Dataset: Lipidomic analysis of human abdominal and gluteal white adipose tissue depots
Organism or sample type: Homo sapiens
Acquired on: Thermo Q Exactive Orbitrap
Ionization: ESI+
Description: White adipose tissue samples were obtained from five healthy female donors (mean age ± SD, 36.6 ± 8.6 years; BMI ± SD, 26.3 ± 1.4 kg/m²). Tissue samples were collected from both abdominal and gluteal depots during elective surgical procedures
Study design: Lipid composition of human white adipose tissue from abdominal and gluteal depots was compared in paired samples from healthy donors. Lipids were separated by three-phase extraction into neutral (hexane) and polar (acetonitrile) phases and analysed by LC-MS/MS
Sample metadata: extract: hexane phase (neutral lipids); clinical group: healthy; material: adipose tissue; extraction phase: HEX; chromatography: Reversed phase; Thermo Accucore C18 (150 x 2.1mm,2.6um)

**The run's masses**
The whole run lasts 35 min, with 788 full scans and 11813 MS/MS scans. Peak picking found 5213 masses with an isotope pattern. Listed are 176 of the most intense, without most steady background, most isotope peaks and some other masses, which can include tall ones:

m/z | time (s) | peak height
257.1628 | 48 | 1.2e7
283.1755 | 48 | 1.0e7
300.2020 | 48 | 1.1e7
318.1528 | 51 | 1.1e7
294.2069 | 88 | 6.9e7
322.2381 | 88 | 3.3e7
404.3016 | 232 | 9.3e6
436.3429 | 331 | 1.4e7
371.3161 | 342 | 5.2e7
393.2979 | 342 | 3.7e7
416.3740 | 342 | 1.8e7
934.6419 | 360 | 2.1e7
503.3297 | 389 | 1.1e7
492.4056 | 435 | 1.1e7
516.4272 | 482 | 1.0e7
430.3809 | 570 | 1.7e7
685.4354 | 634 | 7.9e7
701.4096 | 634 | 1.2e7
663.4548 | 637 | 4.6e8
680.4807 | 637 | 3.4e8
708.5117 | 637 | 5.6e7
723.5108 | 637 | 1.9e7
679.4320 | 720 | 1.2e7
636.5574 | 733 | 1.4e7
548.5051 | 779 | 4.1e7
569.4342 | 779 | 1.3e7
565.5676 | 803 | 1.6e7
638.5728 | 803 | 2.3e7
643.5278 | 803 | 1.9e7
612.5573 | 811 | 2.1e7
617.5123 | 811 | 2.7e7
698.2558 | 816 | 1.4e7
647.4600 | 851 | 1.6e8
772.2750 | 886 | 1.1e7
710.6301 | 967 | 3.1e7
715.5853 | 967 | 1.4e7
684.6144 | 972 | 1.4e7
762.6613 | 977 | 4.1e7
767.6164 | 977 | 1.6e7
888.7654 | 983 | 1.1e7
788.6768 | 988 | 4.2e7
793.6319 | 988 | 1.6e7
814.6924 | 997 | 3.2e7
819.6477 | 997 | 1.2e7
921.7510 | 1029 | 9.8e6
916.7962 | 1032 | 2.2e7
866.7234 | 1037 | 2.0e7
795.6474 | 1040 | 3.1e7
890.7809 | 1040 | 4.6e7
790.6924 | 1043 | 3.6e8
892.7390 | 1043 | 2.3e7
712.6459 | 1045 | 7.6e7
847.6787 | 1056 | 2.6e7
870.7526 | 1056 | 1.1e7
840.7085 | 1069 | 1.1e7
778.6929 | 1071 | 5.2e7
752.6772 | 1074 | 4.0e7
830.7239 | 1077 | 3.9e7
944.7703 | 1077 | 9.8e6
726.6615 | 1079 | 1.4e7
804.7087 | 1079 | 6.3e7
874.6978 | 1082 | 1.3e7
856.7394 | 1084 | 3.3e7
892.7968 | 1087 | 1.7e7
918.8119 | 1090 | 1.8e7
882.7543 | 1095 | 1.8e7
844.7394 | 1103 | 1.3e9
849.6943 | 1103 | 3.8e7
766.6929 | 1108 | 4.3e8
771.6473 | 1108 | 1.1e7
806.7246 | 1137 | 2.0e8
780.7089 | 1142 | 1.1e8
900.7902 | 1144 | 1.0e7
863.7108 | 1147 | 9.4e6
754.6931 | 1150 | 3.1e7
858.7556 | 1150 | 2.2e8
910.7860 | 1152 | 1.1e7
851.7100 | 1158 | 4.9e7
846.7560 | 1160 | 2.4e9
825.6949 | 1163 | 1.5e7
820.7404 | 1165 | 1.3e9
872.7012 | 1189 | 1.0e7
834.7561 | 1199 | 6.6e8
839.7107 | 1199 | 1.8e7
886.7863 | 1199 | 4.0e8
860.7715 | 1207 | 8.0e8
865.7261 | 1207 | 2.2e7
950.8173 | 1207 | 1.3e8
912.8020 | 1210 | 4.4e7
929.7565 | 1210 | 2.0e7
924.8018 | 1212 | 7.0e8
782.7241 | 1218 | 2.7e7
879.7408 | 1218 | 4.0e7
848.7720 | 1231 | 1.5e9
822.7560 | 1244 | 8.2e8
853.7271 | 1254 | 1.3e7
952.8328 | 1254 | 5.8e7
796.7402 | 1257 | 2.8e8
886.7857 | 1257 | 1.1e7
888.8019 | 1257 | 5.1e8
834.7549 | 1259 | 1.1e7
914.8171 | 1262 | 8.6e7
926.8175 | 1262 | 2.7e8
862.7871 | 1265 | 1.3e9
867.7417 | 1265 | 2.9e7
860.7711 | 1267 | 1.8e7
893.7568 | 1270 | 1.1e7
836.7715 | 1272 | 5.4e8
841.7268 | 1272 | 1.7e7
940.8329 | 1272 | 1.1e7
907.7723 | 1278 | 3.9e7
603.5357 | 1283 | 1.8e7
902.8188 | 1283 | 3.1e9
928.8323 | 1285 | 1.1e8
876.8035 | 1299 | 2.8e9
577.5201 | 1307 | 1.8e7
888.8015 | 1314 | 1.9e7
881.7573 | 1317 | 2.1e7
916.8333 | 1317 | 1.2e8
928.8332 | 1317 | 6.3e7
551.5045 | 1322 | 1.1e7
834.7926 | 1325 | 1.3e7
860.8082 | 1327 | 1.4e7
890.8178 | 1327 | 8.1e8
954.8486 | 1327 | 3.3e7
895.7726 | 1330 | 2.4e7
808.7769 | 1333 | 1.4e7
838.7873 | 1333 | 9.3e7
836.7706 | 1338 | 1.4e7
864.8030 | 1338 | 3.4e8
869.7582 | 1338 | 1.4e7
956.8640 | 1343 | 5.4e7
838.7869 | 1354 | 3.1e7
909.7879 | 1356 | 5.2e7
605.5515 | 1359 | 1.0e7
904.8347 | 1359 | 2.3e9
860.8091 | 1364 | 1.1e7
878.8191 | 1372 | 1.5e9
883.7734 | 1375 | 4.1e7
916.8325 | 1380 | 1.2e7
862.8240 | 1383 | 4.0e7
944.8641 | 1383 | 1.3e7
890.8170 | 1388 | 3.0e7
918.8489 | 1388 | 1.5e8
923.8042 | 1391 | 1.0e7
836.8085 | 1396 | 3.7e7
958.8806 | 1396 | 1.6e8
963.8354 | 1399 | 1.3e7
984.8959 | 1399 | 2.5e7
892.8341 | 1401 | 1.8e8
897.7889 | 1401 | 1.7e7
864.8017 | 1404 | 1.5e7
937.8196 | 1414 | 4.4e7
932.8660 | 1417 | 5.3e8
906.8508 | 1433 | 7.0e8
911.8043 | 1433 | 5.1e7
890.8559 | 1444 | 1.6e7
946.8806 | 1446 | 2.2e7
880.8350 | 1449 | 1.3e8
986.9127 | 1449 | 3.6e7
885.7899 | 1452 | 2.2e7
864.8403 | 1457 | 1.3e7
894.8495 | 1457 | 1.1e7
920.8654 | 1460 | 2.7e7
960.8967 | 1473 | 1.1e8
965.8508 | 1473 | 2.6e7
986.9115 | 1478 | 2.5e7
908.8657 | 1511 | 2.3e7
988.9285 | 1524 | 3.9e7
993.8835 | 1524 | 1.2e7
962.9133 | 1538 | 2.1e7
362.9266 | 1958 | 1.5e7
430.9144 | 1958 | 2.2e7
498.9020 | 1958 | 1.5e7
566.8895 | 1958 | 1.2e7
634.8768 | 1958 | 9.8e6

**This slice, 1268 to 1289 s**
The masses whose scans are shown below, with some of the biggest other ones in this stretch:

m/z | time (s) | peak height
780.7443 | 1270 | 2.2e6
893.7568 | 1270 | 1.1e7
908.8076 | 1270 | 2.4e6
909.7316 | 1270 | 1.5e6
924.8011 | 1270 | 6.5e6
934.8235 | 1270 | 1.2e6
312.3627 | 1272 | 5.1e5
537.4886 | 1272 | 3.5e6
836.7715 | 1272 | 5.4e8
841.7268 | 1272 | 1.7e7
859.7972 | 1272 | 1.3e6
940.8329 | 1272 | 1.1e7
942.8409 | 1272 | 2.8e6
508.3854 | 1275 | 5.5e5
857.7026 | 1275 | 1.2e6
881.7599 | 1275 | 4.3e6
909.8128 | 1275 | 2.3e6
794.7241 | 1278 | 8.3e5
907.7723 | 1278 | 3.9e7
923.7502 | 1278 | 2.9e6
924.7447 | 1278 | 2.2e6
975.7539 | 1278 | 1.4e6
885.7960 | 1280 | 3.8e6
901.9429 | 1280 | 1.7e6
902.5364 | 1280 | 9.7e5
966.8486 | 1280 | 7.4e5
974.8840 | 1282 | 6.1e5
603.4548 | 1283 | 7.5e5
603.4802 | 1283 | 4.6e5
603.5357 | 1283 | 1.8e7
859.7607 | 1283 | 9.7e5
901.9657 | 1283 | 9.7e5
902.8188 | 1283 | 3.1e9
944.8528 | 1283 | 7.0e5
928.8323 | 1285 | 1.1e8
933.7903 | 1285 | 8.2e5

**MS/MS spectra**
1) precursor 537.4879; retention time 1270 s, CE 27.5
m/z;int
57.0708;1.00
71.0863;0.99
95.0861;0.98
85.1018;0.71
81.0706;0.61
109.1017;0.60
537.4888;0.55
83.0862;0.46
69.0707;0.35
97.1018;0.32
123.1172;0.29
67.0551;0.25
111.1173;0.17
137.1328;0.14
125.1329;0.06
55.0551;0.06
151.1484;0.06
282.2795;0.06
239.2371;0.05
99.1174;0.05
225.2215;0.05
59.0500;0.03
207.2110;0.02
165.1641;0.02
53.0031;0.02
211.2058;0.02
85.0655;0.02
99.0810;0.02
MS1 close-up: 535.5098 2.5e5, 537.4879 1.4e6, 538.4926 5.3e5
Ion formula C34H65O4+; adduct and structure open. Class: Glycerolipids.
Peak assignments: 55.0551 C4H7+; 57.0708 C4H9+; 67.0551 C5H7+; 69.0707 C5H9+; 71.0863 C5H11+; 81.0706 C6H9+; 83.0862 C6H11+; 85.1018 C6H13+; 95.0861 C7H11+; 97.1018 C7H13+; 99.1174 C7H15+; 109.1017 C8H13+; 111.1173 C8H15+; 125.1329 C9H17+; 137.1328 C10H17+; 151.1484 C11H19+; 225.2215 C15H29O+; 537.4888 C34H65O4+ (precursor)

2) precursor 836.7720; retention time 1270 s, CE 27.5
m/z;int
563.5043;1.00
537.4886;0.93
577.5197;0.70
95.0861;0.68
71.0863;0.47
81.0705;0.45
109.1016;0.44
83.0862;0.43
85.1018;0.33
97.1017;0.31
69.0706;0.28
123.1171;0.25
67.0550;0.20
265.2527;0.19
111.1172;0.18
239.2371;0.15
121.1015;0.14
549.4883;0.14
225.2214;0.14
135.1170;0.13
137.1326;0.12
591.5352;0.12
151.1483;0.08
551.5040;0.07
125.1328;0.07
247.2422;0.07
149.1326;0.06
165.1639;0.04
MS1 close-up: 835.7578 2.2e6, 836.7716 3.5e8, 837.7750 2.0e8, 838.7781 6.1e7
Lipid: TG 49:1 (C52H98O6, [M+NH4]+).
Peak assignments: 67.0550 C5H7+; 69.0706 C5H9+; 71.0863 C5H11+; 81.0705 C6H9+; 83.0862 C6H11+; 85.1018 C6H13+; 95.0861 C7H11+; 97.1017 C7H13+; 109.1016 C8H13+; 111.1172 C8H15+; 125.1328 C9H17+; 137.1326 C10H17+; 151.1483 C11H19+; 165.1639 C12H21+; 225.2214 C15H29O+; 537.4886 C34H65O4+; 563.5043 C36H67O4+; 577.5197 C37H69O4+

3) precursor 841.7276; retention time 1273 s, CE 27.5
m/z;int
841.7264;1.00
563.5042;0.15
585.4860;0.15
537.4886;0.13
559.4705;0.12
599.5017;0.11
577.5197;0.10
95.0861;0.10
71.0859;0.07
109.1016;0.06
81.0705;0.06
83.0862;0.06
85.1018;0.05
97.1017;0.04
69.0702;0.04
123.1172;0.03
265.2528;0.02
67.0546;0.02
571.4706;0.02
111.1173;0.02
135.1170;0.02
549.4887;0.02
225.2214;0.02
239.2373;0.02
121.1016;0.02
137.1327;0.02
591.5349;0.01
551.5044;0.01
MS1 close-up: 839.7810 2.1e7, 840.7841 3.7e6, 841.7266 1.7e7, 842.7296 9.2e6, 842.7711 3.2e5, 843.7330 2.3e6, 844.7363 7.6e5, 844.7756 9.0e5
Comes out with scan 2, and together they fit one molecule, C52H98O6, as [M+NH4]+ there and [M+Na]+ here. That would make the ion C52H98NaO6+.
Peak assignments: 67.0546 C5H7+; 69.0702 C5H9+; 71.0859 C5H11+; 81.0705 C6H9+; 83.0862 C6H11+; 85.1018 C6H13+; 95.0861 C7H11+; 97.1017 C7H13+; 109.1016 C8H13+; 111.1173 C8H15+; 137.1327 C10H17+; 239.2373 C16H31O+; 559.4705 C34H64NaO4+; 571.4706 C35H64NaO4+; 577.5197 C35H70NaO4+; 591.5349 C36H72NaO4+; 599.5017 C37H68NaO4+; 841.7264 C52H98NaO6+ (precursor)

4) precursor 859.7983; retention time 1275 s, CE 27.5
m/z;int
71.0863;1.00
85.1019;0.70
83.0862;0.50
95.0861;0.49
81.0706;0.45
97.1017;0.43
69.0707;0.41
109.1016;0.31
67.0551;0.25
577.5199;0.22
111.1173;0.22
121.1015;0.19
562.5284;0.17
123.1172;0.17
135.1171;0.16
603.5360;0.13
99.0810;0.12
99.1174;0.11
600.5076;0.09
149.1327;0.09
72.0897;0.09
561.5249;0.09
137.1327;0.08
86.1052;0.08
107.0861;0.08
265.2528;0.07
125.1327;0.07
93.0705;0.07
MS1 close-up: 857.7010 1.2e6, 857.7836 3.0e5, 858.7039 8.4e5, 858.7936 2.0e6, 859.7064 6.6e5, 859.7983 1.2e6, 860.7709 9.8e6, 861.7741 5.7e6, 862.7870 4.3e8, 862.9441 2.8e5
Low-mass fragments fit 137.1327 C10H17+, 125.1327 C9H17+, 111.1173 C8H15+, 109.1016 C8H13+, 107.0861 C8H11+, 99.1174 C7H15+, 99.0810 C6H11O+, 97.1017 C7H13+, 95.0861 C7H11+, 93.0705 C7H9+, 85.1019 C6H13+, 83.0862 C6H11+, 81.0706 C6H9+, 71.0863 C5H11+, 69.0707 C5H9+, 67.0551 C5H7+.

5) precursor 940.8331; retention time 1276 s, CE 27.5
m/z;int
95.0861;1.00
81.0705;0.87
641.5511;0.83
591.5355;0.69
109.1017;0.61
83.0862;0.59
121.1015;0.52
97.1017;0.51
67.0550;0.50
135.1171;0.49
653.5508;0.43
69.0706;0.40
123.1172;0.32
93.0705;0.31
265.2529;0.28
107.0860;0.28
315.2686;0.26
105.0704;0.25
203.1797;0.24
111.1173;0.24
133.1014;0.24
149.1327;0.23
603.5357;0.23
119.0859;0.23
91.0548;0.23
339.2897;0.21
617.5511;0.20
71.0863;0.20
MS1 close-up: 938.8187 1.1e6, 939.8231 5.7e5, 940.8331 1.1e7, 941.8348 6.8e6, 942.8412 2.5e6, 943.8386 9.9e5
Level 3: TG 57:5 | C60H106O6 | [M+NH4]+.
Peak assignments: 67.0550 C5H7+; 69.0706 C5H9+; 71.0863 C5H11+; 81.0705 C6H9+; 83.0862 C6H11+; 91.0548 C7H7+; 93.0705 C7H9+; 95.0861 C7H11+; 97.1017 C7H13+; 105.0704 C8H9+; 107.0860 C8H11+; 109.1017 C8H13+; 111.1173 C8H15+; 119.0859 C9H11+; 133.1014 C10H13+; 203.1797 C15H23+; 591.5355 C38H71O4+; 603.5357 C39H71O4+; 617.5511 C40H73O4+; 641.5511 C42H73O4+

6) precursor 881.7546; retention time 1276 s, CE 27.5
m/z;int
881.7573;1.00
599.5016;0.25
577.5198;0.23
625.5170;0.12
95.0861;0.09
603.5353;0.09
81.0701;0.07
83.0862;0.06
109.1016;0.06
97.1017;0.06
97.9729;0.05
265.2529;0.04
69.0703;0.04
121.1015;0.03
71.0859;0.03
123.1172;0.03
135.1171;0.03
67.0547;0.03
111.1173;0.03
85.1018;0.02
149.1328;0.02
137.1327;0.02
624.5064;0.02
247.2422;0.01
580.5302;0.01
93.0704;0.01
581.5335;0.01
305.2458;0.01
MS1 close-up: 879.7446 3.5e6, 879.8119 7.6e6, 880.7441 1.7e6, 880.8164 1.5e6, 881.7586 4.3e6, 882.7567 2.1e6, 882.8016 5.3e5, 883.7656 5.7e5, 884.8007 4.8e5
Ion formula C55H102NaO6+; adduct and structure open. Class: Glycerolipids.
Peak assignments: 67.0547 C5H7+; 69.0703 C5H9+; 71.0859 C5H11+; 81.0701 C6H9+; 83.0862 C6H11+; 85.1018 C6H13+; 93.0704 C7H9+; 95.0861 C7H11+; 97.1017 C7H13+; 109.1016 C8H13+; 111.1173 C8H15+; 137.1327 C10H17+; 265.2529 C18H33O+; 305.2458 C18H34NaO2+; 581.5335 C40H69O2+; 603.5353 C37H72NaO4+; 881.7573 C55H102NaO6+ (precursor)

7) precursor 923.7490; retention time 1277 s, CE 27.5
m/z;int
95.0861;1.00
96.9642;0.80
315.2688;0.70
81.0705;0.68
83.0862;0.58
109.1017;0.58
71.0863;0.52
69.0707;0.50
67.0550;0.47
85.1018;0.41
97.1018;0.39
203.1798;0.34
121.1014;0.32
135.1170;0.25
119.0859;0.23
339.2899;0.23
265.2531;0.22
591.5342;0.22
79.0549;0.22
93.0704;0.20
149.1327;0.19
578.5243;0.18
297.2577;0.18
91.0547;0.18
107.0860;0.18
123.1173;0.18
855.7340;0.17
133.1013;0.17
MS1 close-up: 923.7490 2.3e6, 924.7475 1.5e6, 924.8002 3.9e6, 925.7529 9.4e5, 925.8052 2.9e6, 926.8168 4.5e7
Tentative composition C57H104KO6+.
Peak assignments: 67.0550 C5H7+; 69.0707 C5H9+; 71.0863 C5H11+; 79.0549 C6H7+; 81.0705 C6H9+; 83.0862 C6H11+; 85.1018 C6H13+; 91.0547 C7H7+; 93.0704 C7H9+; 95.0861 C7H11+; 97.1018 C7H13+; 107.0860 C8H11+; 109.1017 C8H13+; 119.0859 C9H11+; 133.1013 C10H13+; 203.1798 C15H23+; 265.2531 C18H33O+; 315.2688 C22H35O+; 339.2899 C21H39O3+

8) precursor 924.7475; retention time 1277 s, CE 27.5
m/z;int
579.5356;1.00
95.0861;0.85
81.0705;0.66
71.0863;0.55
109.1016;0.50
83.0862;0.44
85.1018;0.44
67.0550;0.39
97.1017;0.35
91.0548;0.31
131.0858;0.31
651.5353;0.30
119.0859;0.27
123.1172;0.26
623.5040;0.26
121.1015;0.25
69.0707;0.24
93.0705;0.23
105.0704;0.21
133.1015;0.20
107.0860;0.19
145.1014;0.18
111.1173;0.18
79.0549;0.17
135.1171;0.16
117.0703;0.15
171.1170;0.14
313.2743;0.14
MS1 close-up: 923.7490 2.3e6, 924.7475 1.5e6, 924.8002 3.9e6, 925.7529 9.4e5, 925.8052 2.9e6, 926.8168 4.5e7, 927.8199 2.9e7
Low-mass fragments fit 171.1170 C13H15+, 145.1014 C11H13+, 133.1015 C10H13+, 131.0858 C10H11+, 119.0859 C9H11+, 117.0703 C9H9+, 111.1173 C8H15+, 109.1016 C8H13+, 107.0860 C8H11+, 105.0704 C8H9+, 97.1017 C7H13+, 95.0861 C7H11+, 93.0705 C7H9+, 91.0548 C7H7+, 85.1018 C6H13+, 83.0862 C6H11+, 81.0705 C6H9+, 79.0549 C6H7+, 71.0863 C5H11+, 69.0707 C5H9+, 67.0550 C5H7+. The spectrum may be mixed.

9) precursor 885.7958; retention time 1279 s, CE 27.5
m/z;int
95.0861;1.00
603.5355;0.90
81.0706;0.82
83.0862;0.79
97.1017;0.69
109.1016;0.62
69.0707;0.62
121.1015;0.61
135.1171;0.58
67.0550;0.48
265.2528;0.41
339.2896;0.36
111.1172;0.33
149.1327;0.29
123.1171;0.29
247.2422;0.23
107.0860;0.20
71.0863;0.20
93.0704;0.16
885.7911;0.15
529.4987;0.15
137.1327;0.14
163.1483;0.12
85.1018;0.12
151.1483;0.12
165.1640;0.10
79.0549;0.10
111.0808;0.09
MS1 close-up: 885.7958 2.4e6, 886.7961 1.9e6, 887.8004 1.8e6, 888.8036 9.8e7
Ion C57H105O6+, likely [M+H]+ of C57H104O6; structure open. Class: Glycerolipids.
Peak assignments: 67.0550 C5H7+; 69.0707 C5H9+; 71.0863 C5H11+; 79.0549 C6H7+; 81.0706 C6H9+; 83.0862 C6H11+; 85.1018 C6H13+; 93.0704 C7H9+; 95.0861 C7H11+; 97.1017 C7H13+; 107.0860 C8H11+; 109.1016 C8H13+; 111.0808 C7H11O+; 111.1172 C8H15+; 137.1327 C10H17+; 151.1483 C11H19+; 163.1483 C12H19+; 165.1640 C12H21+; 529.4987 C36H65O2+; 603.5355 C39H71O4+; 885.7911 C57H105O6+ (precursor)

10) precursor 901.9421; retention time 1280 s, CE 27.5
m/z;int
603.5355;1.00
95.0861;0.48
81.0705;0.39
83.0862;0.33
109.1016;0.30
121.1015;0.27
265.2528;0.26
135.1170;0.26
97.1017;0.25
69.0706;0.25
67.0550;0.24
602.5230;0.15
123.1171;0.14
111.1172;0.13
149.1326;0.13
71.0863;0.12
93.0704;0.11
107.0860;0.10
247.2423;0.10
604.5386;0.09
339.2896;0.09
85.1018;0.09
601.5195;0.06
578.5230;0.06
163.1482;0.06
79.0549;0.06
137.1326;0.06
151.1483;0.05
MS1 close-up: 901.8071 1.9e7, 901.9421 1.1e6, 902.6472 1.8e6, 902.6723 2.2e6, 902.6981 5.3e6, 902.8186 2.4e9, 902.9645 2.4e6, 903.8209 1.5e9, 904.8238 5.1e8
Low-mass fragments fit 151.1483 C11H19+, 137.1326 C10H17+, 111.1172 C8H15+, 109.1016 C8H13+, 107.0860 C8H11+, 97.1017 C7H13+, 95.0861 C7H11+, 93.0704 C7H9+, 85.1018 C6H13+, 83.0862 C6H11+, 81.0705 C6H9+, 79.0549 C6H7+, 71.0863 C5H11+, 69.0706 C5H9+, 67.0550 C5H7+. The spectrum may be mixed.

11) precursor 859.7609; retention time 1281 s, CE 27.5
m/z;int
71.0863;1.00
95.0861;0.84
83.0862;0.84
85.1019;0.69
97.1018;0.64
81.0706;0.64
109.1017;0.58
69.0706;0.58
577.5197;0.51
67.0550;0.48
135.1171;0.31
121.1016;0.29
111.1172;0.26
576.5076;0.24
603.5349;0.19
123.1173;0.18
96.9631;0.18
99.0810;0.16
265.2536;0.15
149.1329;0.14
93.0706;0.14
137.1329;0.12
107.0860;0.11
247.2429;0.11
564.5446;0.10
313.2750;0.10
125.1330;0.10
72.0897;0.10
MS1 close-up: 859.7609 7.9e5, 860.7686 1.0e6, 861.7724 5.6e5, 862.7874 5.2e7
Low-mass fragments fit 137.1329 C10H17+, 125.1330 C9H17+, 111.1172 C8H15+, 109.1017 C8H13+, 107.0860 C8H11+, 99.0810 C6H11O+, 97.1018 C7H13+, 95.0861 C7H11+, 93.0706 C7H9+, 85.1019 C6H13+, 83.0862 C6H11+, 81.0706 C6H9+, 71.0863 C5H11+, 69.0706 C5H9+, 67.0550 C5H7+.

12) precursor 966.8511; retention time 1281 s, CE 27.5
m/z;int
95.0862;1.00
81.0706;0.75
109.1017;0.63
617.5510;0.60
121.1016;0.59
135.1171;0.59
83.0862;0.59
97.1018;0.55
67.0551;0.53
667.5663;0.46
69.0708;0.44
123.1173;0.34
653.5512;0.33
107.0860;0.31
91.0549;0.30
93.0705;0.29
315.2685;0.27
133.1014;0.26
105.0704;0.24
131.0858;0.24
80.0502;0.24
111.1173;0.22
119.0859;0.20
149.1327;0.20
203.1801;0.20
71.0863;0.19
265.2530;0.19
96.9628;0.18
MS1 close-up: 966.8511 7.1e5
Ion formula C62H112NO6+; adduct and structure open. Class: Glycerolipids.
Peak assignments: 67.0551 C5H7+; 69.0708 C5H9+; 71.0863 C5H11+; 81.0706 C6H9+; 83.0862 C6H11+; 91.0549 C7H7+; 93.0705 C7H9+; 95.0862 C7H11+; 97.1018 C7H13+; 105.0704 C8H9+; 107.0860 C8H11+; 109.1017 C8H13+; 111.1173 C8H15+; 119.0859 C9H11+; 131.0858 C10H11+; 133.1014 C10H13+; 203.1801 C15H23+; 265.2530 C18H33O+; 617.5510 C40H73O4+; 653.5512 C43H73O4+

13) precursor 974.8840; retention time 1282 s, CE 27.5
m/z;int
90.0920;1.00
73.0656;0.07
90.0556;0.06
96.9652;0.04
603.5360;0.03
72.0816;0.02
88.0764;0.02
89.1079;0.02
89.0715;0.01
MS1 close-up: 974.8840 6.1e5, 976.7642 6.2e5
Low-mass fragments fit 90.0920 C4H12NO+, 90.0556 C3H8NO2+, 73.0656 C4H9O+.

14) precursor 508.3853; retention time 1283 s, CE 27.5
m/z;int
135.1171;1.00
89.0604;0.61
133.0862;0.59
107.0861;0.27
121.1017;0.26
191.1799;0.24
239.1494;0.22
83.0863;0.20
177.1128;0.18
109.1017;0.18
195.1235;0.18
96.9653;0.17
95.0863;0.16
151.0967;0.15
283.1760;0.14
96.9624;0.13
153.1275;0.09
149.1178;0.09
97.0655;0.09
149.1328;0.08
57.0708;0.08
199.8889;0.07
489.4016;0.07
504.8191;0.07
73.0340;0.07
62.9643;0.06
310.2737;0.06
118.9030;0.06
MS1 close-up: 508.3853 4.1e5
Ion C26H54NO8+, likely [M+NH4]+ of C26H50O8; structure open.
Peak assignments: 57.0708 C4H9+; 83.0863 C6H11+; 89.0604 C4H9O2+; 95.0863 C7H11+; 97.0655 C6H9O+; 107.0861 C8H11+; 109.1017 C8H13+; 133.0862 C6H13O3+; 151.0967 C6H15O4+; 153.1275 C10H17O+; 177.1128 C8H17O4+; 191.1799 C14H23+; 195.1235 C8H19O5+; 239.1494 C10H23O6+; 283.1760 C12H27O7+

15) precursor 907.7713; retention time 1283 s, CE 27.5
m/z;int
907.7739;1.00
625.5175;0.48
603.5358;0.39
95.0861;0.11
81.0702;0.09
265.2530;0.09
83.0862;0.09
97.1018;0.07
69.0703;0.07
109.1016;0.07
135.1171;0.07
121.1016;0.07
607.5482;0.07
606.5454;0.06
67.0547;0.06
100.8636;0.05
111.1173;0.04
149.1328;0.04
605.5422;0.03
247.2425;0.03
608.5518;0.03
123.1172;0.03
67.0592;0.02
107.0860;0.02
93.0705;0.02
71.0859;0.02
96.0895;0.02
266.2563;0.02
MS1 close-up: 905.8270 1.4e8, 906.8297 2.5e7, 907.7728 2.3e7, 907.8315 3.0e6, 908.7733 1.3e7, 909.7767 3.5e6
C57H104O6, [M+Na]+: TG 54:3 or an isomer (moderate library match). Sum composition; the individual chains are not resolved. Belongs to triacylglycerol.
Peak assignments: 69.0703 C5H9+; 81.0702 C6H9+; 83.0862 C6H11+; 93.0705 C7H9+; 95.0861 C7H11+; 97.1018 C7H13+; 107.0860 C8H11+; 109.1016 C8H13+; 111.1173 C8H15+; 247.2425 C18H31+; 265.2530 C18H33O+; 625.5175 C39H70NaO4+; 907.7739 C57H104NaO6+ (precursor)

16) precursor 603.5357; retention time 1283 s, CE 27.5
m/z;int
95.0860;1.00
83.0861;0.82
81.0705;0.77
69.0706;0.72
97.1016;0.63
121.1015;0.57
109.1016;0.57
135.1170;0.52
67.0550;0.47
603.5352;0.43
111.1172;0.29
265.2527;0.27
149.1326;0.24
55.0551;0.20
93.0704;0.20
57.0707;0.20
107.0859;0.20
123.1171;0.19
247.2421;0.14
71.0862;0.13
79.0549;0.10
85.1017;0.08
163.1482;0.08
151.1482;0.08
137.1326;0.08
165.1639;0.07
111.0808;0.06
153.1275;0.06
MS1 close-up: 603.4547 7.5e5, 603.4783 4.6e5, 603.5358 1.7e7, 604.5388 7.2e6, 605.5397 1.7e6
Ion formula C39H71O4+; adduct and structure open. Class: Glycerolipids.
Peak assignments: 55.0551 C4H7+; 57.0707 C4H9+; 67.0550 C5H7+; 69.0706 C5H9+; 71.0862 C5H11+; 79.0549 C6H7+; 81.0705 C6H9+; 83.0861 C6H11+; 85.1017 C6H13+; 93.0704 C7H9+; 95.0860 C7H11+; 97.1016 C7H13+; 107.0859 C8H11+; 109.1016 C8H13+; 111.0808 C7H11O+; 111.1172 C8H15+; 137.1326 C10H17+; 151.1482 C11H19+; 153.1275 C10H17O+; 163.1482 C12H19+; 165.1639 C12H21+; 603.5352 C39H71O4+ (precursor)

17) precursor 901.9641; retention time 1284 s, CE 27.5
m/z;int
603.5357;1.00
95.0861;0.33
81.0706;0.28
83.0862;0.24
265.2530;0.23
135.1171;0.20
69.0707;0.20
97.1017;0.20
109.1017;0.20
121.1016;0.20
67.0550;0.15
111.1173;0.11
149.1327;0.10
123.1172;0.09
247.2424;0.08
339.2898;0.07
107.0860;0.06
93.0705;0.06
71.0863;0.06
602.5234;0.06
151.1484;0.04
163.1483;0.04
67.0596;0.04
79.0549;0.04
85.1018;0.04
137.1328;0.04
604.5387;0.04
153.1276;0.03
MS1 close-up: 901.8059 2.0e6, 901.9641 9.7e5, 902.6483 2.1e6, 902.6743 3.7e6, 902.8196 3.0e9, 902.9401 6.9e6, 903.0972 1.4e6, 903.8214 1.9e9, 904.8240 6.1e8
Low-mass fragments fit 111.1173 C8H15+, 109.1017 C8H13+, 107.0860 C8H11+, 97.1017 C7H13+, 95.0861 C7H11+, 93.0705 C7H9+, 83.0862 C6H11+, 81.0706 C6H9+, 71.0863 C5H11+, 69.0707 C5H9+, 67.0550 C5H7+. The spectrum may be mixed.

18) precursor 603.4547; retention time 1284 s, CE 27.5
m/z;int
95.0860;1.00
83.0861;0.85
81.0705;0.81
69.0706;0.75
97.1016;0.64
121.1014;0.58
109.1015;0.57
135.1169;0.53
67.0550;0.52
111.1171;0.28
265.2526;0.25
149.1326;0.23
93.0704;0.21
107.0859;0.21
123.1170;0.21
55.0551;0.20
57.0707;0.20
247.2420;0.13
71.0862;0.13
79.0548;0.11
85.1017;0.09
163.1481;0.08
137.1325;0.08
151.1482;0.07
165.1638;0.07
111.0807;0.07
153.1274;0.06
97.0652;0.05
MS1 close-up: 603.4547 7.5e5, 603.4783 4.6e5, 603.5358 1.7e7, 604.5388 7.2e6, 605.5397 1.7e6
Low-mass fragments fit 111.1171 C8H15+, 111.0807 C7H11O+, 109.1015 C8H13+, 107.0859 C8H11+, 97.1016 C7H13+, 97.0652 C6H9O+, 95.0860 C7H11+, 93.0704 C7H9+, 85.1017 C6H13+, 83.0861 C6H11+, 81.0705 C6H9+, 79.0548 C6H7+, 71.0862 C5H11+, 69.0706 C5H9+, 67.0550 C5H7+, 57.0707 C4H9+, 55.0551 C4H7+. The spectrum may be mixed.

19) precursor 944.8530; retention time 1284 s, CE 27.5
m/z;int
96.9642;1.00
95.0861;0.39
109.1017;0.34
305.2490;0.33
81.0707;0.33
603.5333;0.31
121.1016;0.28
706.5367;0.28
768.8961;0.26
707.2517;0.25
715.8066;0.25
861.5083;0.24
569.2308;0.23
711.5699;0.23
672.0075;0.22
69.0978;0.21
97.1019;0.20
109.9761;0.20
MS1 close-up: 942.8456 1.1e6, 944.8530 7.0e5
Tentative composition C60H112NO6+. What was isolated is the M+2 isotope of that ion.

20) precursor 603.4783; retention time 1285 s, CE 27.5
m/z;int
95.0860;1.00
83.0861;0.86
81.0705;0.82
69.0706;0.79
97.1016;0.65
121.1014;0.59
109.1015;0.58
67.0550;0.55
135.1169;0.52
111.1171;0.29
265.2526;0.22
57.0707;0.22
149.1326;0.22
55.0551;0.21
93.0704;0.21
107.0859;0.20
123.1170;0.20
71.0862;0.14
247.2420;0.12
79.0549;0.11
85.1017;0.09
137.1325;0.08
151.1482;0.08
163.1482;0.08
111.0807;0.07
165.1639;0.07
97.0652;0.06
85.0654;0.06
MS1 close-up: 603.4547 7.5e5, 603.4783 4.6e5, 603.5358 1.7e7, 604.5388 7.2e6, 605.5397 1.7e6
Formula candidates: C41H63O3+, score 0.78. Under C41H63O3+: assigned product ions: 165.1639 C12H21+, 163.1482 C12H19+, 151.1482 C11H19+, 137.1325 C10H17+, 111.1171 C8H15+, 111.0807 C7H11O+, 109.1015 C8H13+, 107.0859 C8H11+, 97.1016 C7H13+, 97.0652 C6H9O+, 95.0860 C7H11+, 93.0704 C7H9+, 85.1017 C6H13+, 85.0654 C5H9O+, 83.0861 C6H11+, 81.0705 C6H9+, 79.0549 C6H7+, 71.0862 C5H11+, 69.0706 C5H9+, 67.0550 C5H7+, 57.0707 C4H9+, 55.0551 C4H7+. The spectrum may be mixed.

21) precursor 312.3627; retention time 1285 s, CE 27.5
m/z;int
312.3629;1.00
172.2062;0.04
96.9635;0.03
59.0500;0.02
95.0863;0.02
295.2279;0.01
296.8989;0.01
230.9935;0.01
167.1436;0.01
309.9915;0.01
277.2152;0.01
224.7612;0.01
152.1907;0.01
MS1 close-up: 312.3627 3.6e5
Tentative composition C21H46N+.

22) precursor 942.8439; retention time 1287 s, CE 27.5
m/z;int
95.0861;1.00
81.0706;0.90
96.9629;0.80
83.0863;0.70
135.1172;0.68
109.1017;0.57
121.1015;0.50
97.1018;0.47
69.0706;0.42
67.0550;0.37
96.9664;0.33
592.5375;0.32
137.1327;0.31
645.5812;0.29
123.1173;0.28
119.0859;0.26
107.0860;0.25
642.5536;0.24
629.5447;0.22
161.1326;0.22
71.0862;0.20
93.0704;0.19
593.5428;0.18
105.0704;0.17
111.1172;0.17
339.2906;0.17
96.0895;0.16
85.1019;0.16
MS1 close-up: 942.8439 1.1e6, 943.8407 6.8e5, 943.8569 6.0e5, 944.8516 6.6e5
Tentative composition C60H110NO6+.

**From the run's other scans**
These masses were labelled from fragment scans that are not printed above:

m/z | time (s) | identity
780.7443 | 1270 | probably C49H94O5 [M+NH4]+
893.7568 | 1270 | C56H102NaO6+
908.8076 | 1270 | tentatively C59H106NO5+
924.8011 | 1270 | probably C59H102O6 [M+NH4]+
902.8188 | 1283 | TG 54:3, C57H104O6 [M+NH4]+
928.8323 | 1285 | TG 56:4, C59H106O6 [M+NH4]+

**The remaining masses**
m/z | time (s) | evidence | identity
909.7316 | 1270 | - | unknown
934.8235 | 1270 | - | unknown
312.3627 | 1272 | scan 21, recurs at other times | tentatively C21H46N+ (perhaps background, or a peak's tail)
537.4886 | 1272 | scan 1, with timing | C34H65O4+, probably an in-source fragment of the molecule that gives 836.7715 (TG 49:1)
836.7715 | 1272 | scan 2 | TG 49:1, C52H98O6 [M+NH4]+
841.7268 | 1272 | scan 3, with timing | probably [M+Na]+ of the molecule that gives 836.7715 (TG 49:1)
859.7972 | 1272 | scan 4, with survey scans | probably an isotope peak of 858.7936
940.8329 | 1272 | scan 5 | TG 57:5, C60H106O6 [M+NH4]+
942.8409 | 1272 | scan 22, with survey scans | probably an isotope peak of 940.8329
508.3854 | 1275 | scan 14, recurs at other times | probably C26H50O8 [M+NH4]+ (perhaps background, or a peak's tail)
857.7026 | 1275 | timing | probably [M+K]+ of the molecule that gives 836.7715 (TG 49:1)
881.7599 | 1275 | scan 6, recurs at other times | C55H102NaO6+ (perhaps background, or a peak's tail)
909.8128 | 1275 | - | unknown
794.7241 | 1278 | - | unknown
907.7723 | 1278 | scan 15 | tentatively TG 54:3 or an isomer, C57H104O6 [M+Na]+
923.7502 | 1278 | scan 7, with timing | probably [M+K]+ of the molecule that gives 885.7960 (C57H104O6)
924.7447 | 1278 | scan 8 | unknown
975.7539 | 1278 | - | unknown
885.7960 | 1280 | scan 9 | probably C57H104O6 [M+H]+
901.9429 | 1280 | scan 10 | unknown
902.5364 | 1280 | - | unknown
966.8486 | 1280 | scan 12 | C62H112NO6+
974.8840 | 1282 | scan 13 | unknown
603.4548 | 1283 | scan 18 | unknown
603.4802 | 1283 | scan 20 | unknown
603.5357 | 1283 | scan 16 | C39H71O4+
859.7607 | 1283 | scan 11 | unknown
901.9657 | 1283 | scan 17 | unknown
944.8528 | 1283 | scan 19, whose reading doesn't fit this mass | unknown
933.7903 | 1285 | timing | probably [M+Na]+ of the molecule that gives 928.8323 (TG 56:4)

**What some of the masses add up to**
- At 1272 s, 4 masses probably come from one molecule, TG 49:1 (C52H98O6): 836.7715 [M+NH4]+, 841.7268 [M+Na]+, 857.7026 [M+K]+ and 537.4886 fragment.
- At 1280 s, 2 masses probably come from one molecule, C57H104O6: 885.7960 [M+H]+ and 923.7502 [M+K]+.
- At 1285 s, 2 masses probably come from one molecule, TG 56:4 (C59H106O6): 928.8323 [M+NH4]+ and 933.7903 [M+Na]+.